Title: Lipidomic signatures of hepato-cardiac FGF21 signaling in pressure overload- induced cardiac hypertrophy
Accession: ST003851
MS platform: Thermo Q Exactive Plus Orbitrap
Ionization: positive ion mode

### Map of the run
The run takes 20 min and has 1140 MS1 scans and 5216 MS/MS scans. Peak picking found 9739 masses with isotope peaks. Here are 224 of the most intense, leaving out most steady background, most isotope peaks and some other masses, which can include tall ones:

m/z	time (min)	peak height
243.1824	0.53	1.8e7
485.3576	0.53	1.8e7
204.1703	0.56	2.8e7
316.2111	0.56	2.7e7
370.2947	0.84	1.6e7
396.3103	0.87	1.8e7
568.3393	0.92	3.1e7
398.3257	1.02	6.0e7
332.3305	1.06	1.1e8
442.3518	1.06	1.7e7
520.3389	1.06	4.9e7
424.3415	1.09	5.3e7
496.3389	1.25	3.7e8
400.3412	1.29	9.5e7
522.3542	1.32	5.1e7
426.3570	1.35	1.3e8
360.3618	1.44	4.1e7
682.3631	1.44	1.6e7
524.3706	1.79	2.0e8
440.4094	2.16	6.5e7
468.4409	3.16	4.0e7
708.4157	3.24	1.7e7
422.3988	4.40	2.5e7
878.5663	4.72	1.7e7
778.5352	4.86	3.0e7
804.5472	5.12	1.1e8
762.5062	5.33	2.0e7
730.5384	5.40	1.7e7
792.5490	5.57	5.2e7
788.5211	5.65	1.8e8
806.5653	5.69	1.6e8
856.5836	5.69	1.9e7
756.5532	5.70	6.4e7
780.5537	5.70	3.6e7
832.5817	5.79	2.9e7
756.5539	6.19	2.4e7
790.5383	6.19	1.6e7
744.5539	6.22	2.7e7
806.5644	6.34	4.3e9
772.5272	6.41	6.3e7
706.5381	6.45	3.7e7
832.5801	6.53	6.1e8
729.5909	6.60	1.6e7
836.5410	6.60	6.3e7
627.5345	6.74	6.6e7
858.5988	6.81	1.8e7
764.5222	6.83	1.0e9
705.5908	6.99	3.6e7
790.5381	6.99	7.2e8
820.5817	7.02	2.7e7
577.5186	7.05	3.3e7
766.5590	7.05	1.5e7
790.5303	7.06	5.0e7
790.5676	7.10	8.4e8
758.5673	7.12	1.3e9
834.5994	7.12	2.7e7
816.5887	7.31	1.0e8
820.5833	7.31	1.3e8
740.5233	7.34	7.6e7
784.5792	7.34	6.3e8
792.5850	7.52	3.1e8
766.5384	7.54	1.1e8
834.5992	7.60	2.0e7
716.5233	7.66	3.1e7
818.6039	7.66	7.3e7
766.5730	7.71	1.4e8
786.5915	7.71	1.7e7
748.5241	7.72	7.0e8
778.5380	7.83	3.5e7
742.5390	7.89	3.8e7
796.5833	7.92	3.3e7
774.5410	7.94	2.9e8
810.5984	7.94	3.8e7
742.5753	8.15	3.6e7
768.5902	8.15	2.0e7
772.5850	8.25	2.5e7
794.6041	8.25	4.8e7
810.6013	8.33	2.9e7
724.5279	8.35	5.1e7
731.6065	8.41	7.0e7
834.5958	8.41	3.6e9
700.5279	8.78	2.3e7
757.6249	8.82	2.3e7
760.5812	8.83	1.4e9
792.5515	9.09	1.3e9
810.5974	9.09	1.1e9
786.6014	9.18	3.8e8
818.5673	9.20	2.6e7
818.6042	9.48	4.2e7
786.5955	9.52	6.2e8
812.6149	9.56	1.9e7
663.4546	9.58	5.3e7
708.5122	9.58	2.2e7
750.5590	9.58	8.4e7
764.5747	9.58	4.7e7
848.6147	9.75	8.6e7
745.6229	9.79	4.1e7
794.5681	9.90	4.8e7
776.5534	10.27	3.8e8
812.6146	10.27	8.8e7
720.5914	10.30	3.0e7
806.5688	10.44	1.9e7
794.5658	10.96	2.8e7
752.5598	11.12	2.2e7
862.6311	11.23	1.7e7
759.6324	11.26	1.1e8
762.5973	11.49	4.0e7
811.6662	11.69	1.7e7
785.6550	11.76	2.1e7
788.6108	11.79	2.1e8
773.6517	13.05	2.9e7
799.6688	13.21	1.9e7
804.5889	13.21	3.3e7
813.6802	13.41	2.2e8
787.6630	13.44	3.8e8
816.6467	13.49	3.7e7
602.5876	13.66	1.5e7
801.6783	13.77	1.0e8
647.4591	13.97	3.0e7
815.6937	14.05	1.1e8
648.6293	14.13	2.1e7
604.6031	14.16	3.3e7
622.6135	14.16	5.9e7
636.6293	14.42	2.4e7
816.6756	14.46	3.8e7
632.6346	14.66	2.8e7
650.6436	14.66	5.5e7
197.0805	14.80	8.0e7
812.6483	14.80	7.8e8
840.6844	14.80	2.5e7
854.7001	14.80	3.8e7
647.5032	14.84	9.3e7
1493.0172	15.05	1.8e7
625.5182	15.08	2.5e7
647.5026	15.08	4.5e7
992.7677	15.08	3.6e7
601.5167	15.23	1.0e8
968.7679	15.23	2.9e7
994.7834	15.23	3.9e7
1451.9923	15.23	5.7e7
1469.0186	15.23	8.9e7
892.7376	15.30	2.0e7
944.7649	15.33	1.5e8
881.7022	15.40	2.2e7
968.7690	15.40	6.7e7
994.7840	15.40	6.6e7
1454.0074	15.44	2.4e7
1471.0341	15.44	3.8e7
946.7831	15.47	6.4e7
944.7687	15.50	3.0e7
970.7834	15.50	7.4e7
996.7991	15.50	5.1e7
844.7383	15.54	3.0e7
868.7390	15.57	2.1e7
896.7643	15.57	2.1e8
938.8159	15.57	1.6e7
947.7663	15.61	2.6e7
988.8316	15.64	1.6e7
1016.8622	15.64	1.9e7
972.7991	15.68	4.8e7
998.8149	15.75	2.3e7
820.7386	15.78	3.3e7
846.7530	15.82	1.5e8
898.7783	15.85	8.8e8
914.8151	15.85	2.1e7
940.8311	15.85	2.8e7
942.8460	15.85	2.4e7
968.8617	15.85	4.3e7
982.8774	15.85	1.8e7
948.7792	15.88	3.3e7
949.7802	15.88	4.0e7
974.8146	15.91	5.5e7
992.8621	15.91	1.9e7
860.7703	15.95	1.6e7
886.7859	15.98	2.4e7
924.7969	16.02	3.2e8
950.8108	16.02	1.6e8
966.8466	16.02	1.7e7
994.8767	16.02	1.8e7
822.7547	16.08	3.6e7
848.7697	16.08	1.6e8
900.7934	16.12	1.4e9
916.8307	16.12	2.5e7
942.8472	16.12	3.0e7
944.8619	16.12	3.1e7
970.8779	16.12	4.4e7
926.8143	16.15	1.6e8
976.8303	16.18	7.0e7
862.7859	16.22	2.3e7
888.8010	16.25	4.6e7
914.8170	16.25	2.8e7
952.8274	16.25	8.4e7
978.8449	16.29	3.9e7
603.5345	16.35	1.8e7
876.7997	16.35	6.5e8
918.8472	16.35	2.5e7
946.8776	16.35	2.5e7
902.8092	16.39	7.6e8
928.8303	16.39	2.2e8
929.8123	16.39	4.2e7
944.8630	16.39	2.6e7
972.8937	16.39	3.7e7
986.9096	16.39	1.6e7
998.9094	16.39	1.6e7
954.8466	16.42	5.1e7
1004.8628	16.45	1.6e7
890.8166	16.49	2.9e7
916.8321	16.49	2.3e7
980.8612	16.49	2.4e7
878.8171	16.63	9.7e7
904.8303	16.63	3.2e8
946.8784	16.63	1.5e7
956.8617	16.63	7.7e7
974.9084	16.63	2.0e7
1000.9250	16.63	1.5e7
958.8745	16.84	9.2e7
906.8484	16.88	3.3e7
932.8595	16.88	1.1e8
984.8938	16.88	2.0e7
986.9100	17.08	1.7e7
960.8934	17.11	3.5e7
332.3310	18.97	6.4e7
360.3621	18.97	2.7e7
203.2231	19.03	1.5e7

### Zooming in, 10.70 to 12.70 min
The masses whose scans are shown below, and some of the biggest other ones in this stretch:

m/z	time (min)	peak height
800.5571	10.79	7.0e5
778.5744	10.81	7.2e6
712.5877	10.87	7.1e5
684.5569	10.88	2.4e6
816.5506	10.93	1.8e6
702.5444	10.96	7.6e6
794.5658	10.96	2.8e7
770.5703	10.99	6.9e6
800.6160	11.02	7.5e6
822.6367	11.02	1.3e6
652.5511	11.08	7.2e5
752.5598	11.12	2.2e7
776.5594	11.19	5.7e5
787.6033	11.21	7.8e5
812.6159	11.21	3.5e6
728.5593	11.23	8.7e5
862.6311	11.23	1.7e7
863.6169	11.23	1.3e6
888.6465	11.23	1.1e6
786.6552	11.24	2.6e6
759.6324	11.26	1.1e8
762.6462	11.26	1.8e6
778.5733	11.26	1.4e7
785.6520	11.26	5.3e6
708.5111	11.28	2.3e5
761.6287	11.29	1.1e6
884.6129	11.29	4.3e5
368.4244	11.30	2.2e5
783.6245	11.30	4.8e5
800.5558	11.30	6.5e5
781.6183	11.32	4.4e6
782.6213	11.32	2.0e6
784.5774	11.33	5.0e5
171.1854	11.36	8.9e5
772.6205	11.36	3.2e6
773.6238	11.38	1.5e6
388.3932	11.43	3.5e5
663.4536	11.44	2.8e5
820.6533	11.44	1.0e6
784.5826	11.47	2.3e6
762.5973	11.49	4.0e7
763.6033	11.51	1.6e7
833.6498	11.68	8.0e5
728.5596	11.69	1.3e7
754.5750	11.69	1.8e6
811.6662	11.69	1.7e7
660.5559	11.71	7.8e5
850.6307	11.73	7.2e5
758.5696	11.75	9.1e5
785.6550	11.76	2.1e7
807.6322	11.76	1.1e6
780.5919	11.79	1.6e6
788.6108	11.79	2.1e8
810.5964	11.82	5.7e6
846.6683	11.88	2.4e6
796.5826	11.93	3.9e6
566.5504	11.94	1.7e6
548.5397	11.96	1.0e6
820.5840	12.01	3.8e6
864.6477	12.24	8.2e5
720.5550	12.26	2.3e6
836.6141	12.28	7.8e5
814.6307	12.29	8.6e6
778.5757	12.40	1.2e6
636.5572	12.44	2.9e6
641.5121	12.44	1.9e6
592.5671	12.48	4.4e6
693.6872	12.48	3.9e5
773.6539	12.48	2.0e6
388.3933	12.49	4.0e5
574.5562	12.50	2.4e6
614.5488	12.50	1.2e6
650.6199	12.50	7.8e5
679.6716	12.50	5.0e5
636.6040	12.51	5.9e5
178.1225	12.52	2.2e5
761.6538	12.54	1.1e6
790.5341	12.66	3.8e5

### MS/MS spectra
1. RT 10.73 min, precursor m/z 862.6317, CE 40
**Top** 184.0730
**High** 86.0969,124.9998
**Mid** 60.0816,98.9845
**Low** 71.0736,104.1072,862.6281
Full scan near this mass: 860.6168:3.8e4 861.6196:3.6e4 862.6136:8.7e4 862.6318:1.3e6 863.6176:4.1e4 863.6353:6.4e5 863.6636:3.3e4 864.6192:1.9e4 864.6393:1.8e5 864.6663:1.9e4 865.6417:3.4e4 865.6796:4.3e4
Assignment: [M+H]+ of PC 42:6, C50H88NO8P (rule-based lipid annotation). Sum composition; the individual chains are not resolved.
Annotated peaks:
m/z 862.6281 C50H89NO8P+ (precursor)
m/z 184.0730 C5H15NO4P+
m/z 124.9998 C2H6O4P+
m/z 98.9845 H4O4P+
m/z 86.0969 C5H12N+
m/z 60.0816 C3H10N+

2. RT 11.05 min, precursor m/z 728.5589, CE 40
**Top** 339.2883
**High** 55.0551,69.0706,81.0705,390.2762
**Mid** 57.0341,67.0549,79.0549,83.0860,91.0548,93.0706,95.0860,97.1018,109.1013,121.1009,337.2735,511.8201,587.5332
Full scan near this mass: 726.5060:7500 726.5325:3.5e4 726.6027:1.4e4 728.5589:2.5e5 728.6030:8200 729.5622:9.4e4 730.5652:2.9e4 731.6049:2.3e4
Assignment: Composition C41H79NO7P+; not identified further. Likely class: Glycerophospholipids.
Annotated peaks:
m/z 390.2762 C20H41NO4P+
m/z 337.2735 C21H37O3+
m/z 121.1009 C9H13+
m/z 109.1013 C8H13+
m/z 97.1018 C7H13+
m/z 95.0860 C7H11+
m/z 93.0706 C7H9+
m/z 91.0548 C7H7+
m/z 83.0860 C6H11+
m/z 81.0705 C6H9+
m/z 79.0549 C6H7+
m/z 69.0706 C5H9+
m/z 67.0549 C5H7+
m/z 57.0341 C3H5O+
m/z 55.0551 C4H7+

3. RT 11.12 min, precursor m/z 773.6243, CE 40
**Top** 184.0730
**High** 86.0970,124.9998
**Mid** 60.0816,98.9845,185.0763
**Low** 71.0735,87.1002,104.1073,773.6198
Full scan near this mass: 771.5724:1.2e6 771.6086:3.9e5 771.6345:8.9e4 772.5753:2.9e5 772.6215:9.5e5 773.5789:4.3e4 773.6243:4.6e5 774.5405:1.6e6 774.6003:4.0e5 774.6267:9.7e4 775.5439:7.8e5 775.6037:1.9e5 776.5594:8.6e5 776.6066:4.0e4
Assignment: Lipid PC O-36:2 (C44H86NO7P, [M+H]+); chains and positions are not fixed. The selected precursor is its M+1 isotope peak.

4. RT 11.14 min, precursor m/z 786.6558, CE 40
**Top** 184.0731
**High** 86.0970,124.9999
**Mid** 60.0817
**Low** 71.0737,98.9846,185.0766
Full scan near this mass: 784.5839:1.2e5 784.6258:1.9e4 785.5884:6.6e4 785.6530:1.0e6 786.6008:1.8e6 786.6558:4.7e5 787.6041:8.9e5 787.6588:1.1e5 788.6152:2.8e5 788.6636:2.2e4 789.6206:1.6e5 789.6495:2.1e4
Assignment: Lipid SM 40:2;O2 (C45H89N2O6P, [M+H]+); chains and positions are not fixed. The selected precursor is its M+1 isotope peak. The spectrum may be mixed.

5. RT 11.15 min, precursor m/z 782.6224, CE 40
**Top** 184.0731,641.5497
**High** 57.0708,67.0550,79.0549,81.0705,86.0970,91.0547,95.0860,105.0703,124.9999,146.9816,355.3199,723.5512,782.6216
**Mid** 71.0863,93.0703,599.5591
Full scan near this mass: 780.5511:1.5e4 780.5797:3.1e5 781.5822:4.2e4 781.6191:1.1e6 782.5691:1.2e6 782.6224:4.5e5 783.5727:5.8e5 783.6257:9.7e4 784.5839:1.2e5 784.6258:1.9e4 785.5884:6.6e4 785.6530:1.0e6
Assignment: Tentative composition C43H87N2NaO6P+. Likely class: Sphingolipids. The selected precursor is its M+1 isotope peak. The spectrum may be mixed.

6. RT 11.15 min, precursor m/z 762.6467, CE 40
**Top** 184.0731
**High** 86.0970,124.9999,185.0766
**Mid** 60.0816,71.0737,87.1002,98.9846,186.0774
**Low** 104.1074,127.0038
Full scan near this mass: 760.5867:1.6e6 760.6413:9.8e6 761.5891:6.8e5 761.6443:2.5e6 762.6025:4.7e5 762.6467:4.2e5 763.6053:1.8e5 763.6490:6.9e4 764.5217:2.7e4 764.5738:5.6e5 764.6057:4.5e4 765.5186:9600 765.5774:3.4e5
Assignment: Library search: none. No formula scored well. By mass alone: 86.0970 C5H12N+, 60.0816 C3H10N+. The spectrum may be mixed.

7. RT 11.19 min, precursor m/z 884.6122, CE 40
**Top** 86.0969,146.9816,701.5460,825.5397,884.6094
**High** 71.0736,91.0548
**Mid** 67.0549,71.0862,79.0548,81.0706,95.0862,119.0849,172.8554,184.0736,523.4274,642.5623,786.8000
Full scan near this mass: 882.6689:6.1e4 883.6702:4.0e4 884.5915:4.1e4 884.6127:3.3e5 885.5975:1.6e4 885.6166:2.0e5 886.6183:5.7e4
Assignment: This mass peaks at the same time as that of scan 1, and the two masses fit one molecule, C50H88NO8P, as [M+H]+ there and [M+Na]+ here. From this scan alone: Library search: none. No formula scored well. Neutral losses: C3H9N to 825.5397. By mass alone: 95.0862 C7H11+, 91.0548 C7H7+, 86.0969 C5H12N+, 81.0706 C6H9+, 79.0548 C6H7+, 71.0862 C5H11+, 67.0549 C5H7+. Commonly read as 91.0548 (benzyl or tropylium), though other structures fit.

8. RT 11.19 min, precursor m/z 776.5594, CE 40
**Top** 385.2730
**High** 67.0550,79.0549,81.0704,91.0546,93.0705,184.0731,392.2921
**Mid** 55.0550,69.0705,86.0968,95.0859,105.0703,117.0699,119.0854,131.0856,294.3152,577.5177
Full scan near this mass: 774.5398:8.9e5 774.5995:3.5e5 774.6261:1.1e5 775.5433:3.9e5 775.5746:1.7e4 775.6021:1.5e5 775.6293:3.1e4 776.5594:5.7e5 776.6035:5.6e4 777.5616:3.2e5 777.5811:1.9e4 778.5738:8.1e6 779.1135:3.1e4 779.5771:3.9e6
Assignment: Tentative composition C45H79NO7P+. Likely class: Glycerophospholipids.
Annotated peaks:
m/z 577.5177 C37H69O4+ loss of C8H10NO3P
m/z 392.2921 C20H43NO4P+
m/z 294.3152 C20H40N+
m/z 184.0731 C5H15NO4P+
m/z 131.0856 C10H11+
m/z 119.0854 C9H11+
m/z 117.0699 C9H9+
m/z 105.0703 C8H9+
m/z 95.0859 C7H11+
m/z 93.0705 C7H9+
m/z 91.0546 C7H7+
m/z 86.0968 C5H12N+
m/z 81.0704 C6H9+
m/z 79.0549 C6H7+
m/z 69.0705 C5H9+
m/z 67.0550 C5H7+
m/z 55.0550 C4H7+

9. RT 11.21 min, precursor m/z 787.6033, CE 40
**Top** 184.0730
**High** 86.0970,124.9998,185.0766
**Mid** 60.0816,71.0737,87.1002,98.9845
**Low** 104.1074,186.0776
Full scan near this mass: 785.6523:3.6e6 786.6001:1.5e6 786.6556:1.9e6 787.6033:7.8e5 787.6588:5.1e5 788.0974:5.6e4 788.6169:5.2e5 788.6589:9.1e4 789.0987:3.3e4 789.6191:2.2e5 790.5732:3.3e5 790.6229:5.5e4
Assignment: Composition C44H85NO8P+; not identified further. The selected precursor is its M+1 isotope peak.

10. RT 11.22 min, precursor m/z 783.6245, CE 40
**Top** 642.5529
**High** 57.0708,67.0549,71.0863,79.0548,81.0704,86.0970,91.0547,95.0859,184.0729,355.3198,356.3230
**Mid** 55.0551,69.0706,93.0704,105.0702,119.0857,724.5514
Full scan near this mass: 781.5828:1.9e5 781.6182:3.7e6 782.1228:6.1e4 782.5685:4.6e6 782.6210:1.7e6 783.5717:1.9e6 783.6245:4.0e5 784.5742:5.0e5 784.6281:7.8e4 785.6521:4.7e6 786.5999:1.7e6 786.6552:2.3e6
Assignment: Tentatively the lipid SM 38:1;O2 (C43H87N2O6P, [M+Na]+). The selected precursor is its M+2 isotope peak. The spectrum may be mixed.

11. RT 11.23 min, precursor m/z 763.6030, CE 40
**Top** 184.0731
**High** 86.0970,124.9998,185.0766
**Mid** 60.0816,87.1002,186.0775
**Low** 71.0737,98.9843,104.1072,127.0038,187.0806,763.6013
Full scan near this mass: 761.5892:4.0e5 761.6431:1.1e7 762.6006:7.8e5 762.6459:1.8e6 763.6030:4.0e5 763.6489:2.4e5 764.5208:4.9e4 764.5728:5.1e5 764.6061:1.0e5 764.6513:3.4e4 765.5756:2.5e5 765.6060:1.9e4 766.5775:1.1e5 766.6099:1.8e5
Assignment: Likely the lipid PC 34:0 (C42H84NO8P, [M+H]+). The selected precursor is its M+1 isotope peak.

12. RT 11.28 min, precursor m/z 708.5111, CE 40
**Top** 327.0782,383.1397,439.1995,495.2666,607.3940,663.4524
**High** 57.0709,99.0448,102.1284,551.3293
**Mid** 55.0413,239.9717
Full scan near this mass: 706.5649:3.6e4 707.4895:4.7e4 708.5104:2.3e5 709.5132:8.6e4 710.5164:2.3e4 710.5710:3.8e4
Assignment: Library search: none. No formula scored well. By mass alone: 102.1284 C6H16N+, 99.0448 C5H7O2+, 57.0709 C4H9+.

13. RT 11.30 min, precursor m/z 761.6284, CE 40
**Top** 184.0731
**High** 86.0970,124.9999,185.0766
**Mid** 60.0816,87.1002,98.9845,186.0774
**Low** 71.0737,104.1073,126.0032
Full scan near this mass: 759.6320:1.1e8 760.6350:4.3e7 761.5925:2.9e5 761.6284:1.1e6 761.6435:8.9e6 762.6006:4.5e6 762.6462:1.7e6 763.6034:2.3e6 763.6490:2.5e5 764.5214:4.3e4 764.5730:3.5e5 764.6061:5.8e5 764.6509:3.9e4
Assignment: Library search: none. No formula scored well. By mass alone: 86.0970 C5H12N+, 60.0816 C3H10N+. The spectrum may be mixed.

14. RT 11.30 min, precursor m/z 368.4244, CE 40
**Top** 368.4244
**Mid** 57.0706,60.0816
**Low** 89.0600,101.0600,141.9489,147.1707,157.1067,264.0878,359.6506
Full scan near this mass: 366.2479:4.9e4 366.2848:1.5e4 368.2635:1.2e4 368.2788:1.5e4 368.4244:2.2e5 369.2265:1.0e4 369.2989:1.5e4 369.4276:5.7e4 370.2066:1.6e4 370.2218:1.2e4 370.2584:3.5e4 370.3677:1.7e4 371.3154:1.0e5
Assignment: Tentative composition C25H54N+.

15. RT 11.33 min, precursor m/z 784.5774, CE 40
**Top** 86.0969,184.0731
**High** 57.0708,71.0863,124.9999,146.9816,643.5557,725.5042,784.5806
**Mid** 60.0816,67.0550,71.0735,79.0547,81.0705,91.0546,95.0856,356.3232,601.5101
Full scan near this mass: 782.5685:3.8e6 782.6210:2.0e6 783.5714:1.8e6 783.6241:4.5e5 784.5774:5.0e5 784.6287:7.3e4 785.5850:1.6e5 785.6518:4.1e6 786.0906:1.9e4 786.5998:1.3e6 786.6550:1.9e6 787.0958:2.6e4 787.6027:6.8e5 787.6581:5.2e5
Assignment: Composition C42H84NNaO8P+; not identified further. Likely class: Glycerophospholipids. This scan alone may not settle the call.
Annotated peaks:
m/z 784.5806 C42H84NNaO8P+ (precursor)
m/z 146.9816 C2H5NaO4P+
m/z 95.0856 C7H11+
m/z 91.0546 C7H7+
m/z 86.0969 C5H12N+
m/z 81.0705 C6H9+
m/z 79.0547 C6H7+
m/z 71.0863 C5H11+
m/z 67.0550 C5H7+
m/z 60.0816 C3H10N+
m/z 57.0708 C4H9+

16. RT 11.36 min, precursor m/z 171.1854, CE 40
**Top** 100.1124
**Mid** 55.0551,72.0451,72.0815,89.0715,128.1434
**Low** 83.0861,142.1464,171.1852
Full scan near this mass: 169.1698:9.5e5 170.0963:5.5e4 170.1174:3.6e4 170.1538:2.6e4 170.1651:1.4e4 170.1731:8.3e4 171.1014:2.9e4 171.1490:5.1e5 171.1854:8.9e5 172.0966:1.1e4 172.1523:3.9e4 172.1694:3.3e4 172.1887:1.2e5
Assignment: C10H23N2+; most likely C10H22N2 as [M+H]+. No structure assigned.
Annotated peaks:
m/z 171.1852 C10H23N2+ (precursor)
m/z 128.1434 C8H18N+ loss of C2H5N
m/z 100.1124 C6H14N+ loss of C4H9N
m/z 72.0815 C4H10N+ loss of C6H13N
m/z 55.0551 C4H7+ loss of C6H16N2

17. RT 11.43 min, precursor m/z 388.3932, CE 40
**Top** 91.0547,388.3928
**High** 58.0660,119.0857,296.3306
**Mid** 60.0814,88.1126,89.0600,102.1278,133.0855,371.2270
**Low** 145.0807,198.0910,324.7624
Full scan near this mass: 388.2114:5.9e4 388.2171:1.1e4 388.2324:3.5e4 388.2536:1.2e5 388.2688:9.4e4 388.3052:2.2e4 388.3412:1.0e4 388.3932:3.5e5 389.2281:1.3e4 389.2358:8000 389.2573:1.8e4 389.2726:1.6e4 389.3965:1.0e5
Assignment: [M]+ of C27H50N; probably N-Benzyldimethylstearyl ammonium, CCCCCCCCCCCCCCCCCC[N+](C)(C)Cc1ccccc1 or a near isomer. Likely class: Benzene and substituted derivatives. The spectrum may be mixed.
Annotated peaks:
m/z 388.3928 C27H50N+ (precursor)
m/z 296.3306 C20H42N+ loss of C7H8
m/z 119.0857 C9H11+
m/z 102.1278 C6H16N+
m/z 91.0547 C7H7+
m/z 88.1126 C5H14N+
m/z 60.0814 C3H10N+
m/z 58.0660 C3H8N+

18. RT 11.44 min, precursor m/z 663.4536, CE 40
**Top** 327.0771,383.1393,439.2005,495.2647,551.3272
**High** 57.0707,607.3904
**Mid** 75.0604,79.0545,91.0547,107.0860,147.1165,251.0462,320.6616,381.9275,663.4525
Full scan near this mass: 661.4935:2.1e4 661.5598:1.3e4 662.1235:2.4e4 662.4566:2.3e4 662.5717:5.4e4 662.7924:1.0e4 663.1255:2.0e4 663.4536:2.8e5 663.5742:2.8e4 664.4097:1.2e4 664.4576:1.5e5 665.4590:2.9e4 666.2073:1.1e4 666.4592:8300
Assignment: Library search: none. No formula scored well. By mass alone: 107.0860 C8H11+, 91.0547 C7H7+, 79.0545 C6H7+, 57.0707 C4H9+.

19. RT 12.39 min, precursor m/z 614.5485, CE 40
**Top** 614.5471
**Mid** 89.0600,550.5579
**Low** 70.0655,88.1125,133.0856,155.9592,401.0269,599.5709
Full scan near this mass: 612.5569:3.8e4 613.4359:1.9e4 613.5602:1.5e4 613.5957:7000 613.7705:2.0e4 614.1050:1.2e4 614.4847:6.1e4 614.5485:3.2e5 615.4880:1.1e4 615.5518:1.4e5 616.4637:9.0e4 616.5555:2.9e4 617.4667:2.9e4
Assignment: Tentatively the lipid Cer 38:2;O2 (C38H73NO3, [M+Na]+). This ion alone may not settle the call.
Annotated peaks:
m/z 614.5471 C38H73NNaO3+ (precursor)
m/z 550.5579 C36H72NO2+ loss of C2HNaO
m/z 88.1125 C5H14N+
m/z 70.0655 C4H8N+

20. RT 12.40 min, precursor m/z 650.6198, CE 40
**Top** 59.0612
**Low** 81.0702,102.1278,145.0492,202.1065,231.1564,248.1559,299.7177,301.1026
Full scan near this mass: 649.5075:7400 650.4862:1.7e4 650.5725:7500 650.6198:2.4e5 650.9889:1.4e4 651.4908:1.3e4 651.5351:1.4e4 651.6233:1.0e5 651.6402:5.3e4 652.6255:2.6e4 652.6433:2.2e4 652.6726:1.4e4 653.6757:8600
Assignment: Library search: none. Tentative formulas, best first: C40H80N3O3+ 0.19. By mass alone: 59.0612 C2H7N2+.

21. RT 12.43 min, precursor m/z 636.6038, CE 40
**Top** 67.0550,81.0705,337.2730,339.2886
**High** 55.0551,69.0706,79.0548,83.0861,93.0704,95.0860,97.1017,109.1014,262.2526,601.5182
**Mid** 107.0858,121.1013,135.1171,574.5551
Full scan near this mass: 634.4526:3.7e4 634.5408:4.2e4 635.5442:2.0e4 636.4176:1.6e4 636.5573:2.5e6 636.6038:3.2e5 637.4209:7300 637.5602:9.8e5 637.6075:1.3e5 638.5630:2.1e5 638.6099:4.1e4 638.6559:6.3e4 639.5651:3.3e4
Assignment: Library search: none. Tentative formulas, best first: C39H78N3O3+ 0.46. By mass alone: 135.1171 C10H15+, 121.1013 C9H13+, 109.1014 C8H13+, 107.0858 C8H11+, 97.1017 C7H13+, 95.0860 C7H11+, 93.0704 C7H9+, 83.0861 C6H11+, 81.0705 C6H9+, 79.0548 C6H7+, 69.0706 C5H9+, 67.0550 C5H7+, 55.0551 C4H7+. The spectrum may be mixed.

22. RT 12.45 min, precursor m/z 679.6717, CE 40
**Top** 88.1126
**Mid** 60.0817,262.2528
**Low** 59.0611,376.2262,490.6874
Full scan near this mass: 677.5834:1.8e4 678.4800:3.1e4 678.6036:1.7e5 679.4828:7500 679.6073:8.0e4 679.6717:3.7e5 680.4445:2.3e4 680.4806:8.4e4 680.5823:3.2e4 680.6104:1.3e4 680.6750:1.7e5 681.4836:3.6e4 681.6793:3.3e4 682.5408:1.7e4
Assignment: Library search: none. Tentative formulas, best first: C43H87N2O3+ 0.44. By mass alone: 88.1126 C5H14N+, 60.0817 C3H10N+.

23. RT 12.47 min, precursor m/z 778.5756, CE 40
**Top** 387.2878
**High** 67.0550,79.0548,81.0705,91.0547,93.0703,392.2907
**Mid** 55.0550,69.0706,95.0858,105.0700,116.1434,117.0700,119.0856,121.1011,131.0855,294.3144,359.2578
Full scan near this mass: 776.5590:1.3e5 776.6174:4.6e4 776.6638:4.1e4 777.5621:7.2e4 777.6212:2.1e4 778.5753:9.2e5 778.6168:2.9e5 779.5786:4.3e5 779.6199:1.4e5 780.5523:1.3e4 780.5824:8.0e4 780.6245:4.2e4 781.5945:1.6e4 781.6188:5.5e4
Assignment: Composition C45H81NO7P+; not identified further.
Annotated peaks:
m/z 359.2578 C23H35O3+
m/z 131.0855 C10H11+
m/z 121.1011 C9H13+
m/z 119.0856 C9H11+
m/z 117.0700 C9H9+
m/z 116.1434 C7H18N+
m/z 105.0700 C8H9+
m/z 95.0858 C7H11+
m/z 93.0703 C7H9+
m/z 91.0547 C7H7+
m/z 81.0705 C6H9+
m/z 79.0548 C6H7+
m/z 69.0706 C5H9+
m/z 67.0550 C5H7+
m/z 55.0550 C4H7+

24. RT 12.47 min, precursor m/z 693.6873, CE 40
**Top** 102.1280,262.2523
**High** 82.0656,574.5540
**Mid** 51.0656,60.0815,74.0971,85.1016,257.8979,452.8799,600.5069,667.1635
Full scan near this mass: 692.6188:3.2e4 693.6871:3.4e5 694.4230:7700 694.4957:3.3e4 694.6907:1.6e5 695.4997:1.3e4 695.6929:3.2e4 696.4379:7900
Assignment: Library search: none. No formula scored well. By mass alone: 102.1280 C6H16N+, 85.1016 C6H13+, 82.0656 C5H8N+, 74.0971 C4H12N+, 60.0815 C3H10N+.

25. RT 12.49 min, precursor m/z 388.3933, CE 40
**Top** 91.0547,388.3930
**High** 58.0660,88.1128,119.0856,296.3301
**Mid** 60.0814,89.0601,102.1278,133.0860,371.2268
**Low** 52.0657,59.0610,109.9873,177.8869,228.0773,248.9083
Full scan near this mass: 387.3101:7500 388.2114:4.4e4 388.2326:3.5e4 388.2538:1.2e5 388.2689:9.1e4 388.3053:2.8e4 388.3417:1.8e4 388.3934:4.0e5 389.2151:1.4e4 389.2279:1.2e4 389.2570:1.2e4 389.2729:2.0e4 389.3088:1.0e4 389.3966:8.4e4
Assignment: [M]+ of C27H50N; probably N-Benzyldimethylstearyl ammonium, CCCCCCCCCCCCCCCCCC[N+](C)(C)Cc1ccccc1 or a near isomer. Likely class: Benzene and substituted derivatives.
Annotated peaks:
m/z 388.3930 C27H50N+ (precursor)
m/z 119.0856 C9H11+
m/z 102.1278 C6H16N+
m/z 91.0547 C7H7+
m/z 88.1128 C5H14N+
m/z 60.0814 C3H10N+
m/z 58.0660 C3H8N+

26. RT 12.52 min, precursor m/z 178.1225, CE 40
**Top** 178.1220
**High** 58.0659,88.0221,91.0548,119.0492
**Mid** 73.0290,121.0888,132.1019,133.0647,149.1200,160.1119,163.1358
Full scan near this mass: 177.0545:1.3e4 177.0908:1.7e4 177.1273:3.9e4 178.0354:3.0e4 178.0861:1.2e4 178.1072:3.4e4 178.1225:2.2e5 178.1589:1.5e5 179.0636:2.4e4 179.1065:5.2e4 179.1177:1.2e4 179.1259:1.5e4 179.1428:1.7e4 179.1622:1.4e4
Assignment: Composition C11H16NO+; not identified further. The spectrum may be mixed.
Annotated peaks:
m/z 178.1220 C11H16NO+ (precursor)
m/z 160.1119 C11H14N+ loss of H2O
m/z 149.1200 C10H15N+•
m/z 133.0647 C9H9O+ loss of C2H7N
m/z 121.0888 C8H11N+•
m/z 119.0492 C8H7O+ loss of C3H9N
m/z 91.0548 C7H7+ loss of C4H9NO
m/z 58.0659 C3H8N+ loss of C8H8O
Chance of each structure for C11H16NO [M]+:
trimethyl(phenacyl)azanium, C[N+](C)(C)CC(=O)c1ccccc1: 29%
trimethyl-(2-oxo-1-phenylethyl)azanium, C[N+](C)(C)C(C=O)c1ccccc1: 6%
(4-formylphenyl)methyl-trimethylazanium, C[N+](C)(C)Cc1ccc(C=O)cc1: 5%
none of these: 60%

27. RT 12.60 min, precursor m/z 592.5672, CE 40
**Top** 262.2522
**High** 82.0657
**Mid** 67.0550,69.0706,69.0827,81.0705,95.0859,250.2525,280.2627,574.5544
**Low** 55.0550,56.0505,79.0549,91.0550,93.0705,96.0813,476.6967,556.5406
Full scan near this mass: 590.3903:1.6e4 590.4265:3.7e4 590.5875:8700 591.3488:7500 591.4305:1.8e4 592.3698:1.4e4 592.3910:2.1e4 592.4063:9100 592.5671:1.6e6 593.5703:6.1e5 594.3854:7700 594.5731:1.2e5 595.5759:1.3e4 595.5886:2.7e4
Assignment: This mass peaks at the same time as that of scan 19, and the two masses fit one molecule, C38H73NO3, as [M+Na]+ there and [M+H]+ here. Tentatively the lipid Cer 38:2;O2 (C38H73NO3, [M+H]+).
Annotated peaks:
m/z 574.5544 C38H72NO2+ loss of H2O
m/z 280.2627 C18H34NO+
m/z 262.2522 C18H32N+
m/z 250.2525 C17H32N+
m/z 95.0859 C7H11+
m/z 82.0657 C5H8N+
m/z 81.0705 C6H9+
m/z 69.0706 C5H9+
m/z 67.0550 C5H7+

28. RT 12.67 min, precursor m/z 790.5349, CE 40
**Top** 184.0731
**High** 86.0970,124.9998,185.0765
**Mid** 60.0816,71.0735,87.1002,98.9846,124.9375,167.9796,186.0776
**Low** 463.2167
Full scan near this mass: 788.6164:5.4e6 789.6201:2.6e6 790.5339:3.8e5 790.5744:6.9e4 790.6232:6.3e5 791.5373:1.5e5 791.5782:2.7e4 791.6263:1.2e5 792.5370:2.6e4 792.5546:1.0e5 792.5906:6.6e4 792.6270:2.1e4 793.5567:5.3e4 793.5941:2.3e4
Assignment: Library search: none. No formula scored well. By mass alone: 86.0970 C5H12N+, 60.0816 C3H10N+. The spectrum may be mixed.

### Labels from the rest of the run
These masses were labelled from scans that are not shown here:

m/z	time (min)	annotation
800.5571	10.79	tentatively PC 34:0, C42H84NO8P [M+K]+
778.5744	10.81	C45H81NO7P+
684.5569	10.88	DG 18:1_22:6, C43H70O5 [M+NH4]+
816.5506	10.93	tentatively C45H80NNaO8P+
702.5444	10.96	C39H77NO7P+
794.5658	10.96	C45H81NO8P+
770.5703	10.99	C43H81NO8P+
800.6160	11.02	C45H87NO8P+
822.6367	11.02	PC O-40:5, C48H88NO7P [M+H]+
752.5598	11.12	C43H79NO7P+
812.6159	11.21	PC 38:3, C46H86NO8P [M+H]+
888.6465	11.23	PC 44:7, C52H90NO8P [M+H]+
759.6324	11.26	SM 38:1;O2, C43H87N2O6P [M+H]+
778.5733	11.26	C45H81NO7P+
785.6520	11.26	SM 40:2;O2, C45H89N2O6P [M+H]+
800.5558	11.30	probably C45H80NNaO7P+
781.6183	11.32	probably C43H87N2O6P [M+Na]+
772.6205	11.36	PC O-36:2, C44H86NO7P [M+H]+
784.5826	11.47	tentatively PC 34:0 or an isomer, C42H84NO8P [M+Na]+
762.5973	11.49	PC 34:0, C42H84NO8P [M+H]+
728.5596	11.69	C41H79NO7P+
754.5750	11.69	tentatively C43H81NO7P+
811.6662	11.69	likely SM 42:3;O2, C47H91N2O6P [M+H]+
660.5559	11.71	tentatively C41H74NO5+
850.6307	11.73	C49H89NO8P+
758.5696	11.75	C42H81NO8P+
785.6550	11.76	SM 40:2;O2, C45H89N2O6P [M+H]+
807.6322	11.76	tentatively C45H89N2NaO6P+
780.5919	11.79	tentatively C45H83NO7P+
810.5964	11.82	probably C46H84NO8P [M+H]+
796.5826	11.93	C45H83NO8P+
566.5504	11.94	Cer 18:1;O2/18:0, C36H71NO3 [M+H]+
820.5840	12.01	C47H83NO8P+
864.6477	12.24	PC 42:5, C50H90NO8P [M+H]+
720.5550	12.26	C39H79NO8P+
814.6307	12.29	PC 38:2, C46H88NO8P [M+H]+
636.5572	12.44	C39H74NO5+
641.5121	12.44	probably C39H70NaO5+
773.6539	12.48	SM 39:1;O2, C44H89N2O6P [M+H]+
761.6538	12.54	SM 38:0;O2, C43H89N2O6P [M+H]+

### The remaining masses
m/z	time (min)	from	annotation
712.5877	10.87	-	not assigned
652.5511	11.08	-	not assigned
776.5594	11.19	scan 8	tentatively C45H79NO7P+
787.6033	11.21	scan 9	perhaps an isotope peak of C44H85NO8P+
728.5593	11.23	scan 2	C41H79NO7P+
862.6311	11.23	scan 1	PC 42:6, C50H88NO8P [M+H]+
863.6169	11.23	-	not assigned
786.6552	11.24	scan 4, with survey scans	probably an isotope peak of 785.6520
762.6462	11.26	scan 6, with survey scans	probably an isotope peak of 759.6324
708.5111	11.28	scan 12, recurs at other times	not assigned (perhaps background, or a peak's tail)
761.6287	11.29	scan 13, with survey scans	probably an isotope peak of 759.6324
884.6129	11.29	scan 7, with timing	probably [M+Na]+ of the molecule that gives 862.6311 (PC 42:6)
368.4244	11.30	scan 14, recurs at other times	tentatively C25H54N+ (perhaps background, or a peak's tail)
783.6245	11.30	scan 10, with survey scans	probably an isotope peak of 781.6183
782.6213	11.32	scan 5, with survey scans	probably an isotope peak of 781.6183
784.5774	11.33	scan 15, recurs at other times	probably C42H84NNaO8P+ (perhaps background, or a peak's tail)
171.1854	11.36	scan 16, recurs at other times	probably C10H22N2 [M+H]+ (perhaps background, or a peak's tail)
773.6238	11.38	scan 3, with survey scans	probably an isotope peak of 772.6205
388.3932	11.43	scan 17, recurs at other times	likely N-Benzyldimethylstearyl ammonium or an isomer, C27H50N [M]+ (the spectrum may be mixed), usually a lab contaminant (perhaps background, or a peak's tail)
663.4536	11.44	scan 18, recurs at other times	not assigned (perhaps background, or a peak's tail)
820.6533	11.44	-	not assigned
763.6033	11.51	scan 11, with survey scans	probably an isotope peak of 762.5973
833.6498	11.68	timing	probably [M+Na]+ of the molecule that gives 811.6662 (likely SM 42:3;O2)
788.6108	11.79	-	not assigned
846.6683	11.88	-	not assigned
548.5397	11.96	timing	probably [M+H-H2O]+ of the molecule that gives 566.5504 (Cer 18:1;O2/18:0)
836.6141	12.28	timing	probably [M+Na]+ of the molecule that gives 814.6307 (PC 38:2)
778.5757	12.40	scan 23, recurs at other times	C45H81NO7P+ (perhaps background, or a peak's tail)
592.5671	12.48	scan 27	tentatively Cer 38:2;O2, C38H73NO3 [M+H]+
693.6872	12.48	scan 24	not assigned
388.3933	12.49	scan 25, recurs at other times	likely N-Benzyldimethylstearyl ammonium or an isomer, C27H50N [M]+, usually a lab contaminant (perhaps background, or a peak's tail)
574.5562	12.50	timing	probably [M+H-H2O]+ of the molecule that gives 592.5671 (tentatively Cer 38:2;O2)
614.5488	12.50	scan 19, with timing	probably [M+Na]+ of the molecule that gives 592.5671 (tentatively Cer 38:2;O2)
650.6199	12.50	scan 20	not assigned
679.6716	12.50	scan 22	not assigned
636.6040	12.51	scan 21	not assigned
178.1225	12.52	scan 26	C11H16NO+ (the spectrum may be mixed)
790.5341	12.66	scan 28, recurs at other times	not assigned (perhaps background, or a peak's tail)

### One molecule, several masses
- At 11.23 min, 2 masses probably come from one molecule, PC 42:6 (C50H88NO8P): 862.6311 [M+H]+ and 884.6129 [M+Na]+.
- At 11.69 min, 2 masses probably come from one molecule, likely SM 42:3;O2 (C47H91N2O6P): 811.6662 [M+H]+ and 833.6498 [M+Na]+.
- At 11.94 min, 2 masses probably come from one molecule, Cer 18:1;O2/18:0 (C36H71NO3): 566.5504 [M+H]+ and 548.5397 [M+H-H2O]+.
- At 12.29 min, 2 masses probably come from one molecule, PC 38:2 (C46H88NO8P): 814.6307 [M+H]+ and 836.6141 [M+Na]+.
- At 12.48 min, 3 masses probably come from one molecule, tentatively Cer 38:2;O2 (C38H73NO3): 592.5671 [M+H]+, 614.5488 [M+Na]+ and 574.5562 [M+H-H2O]+.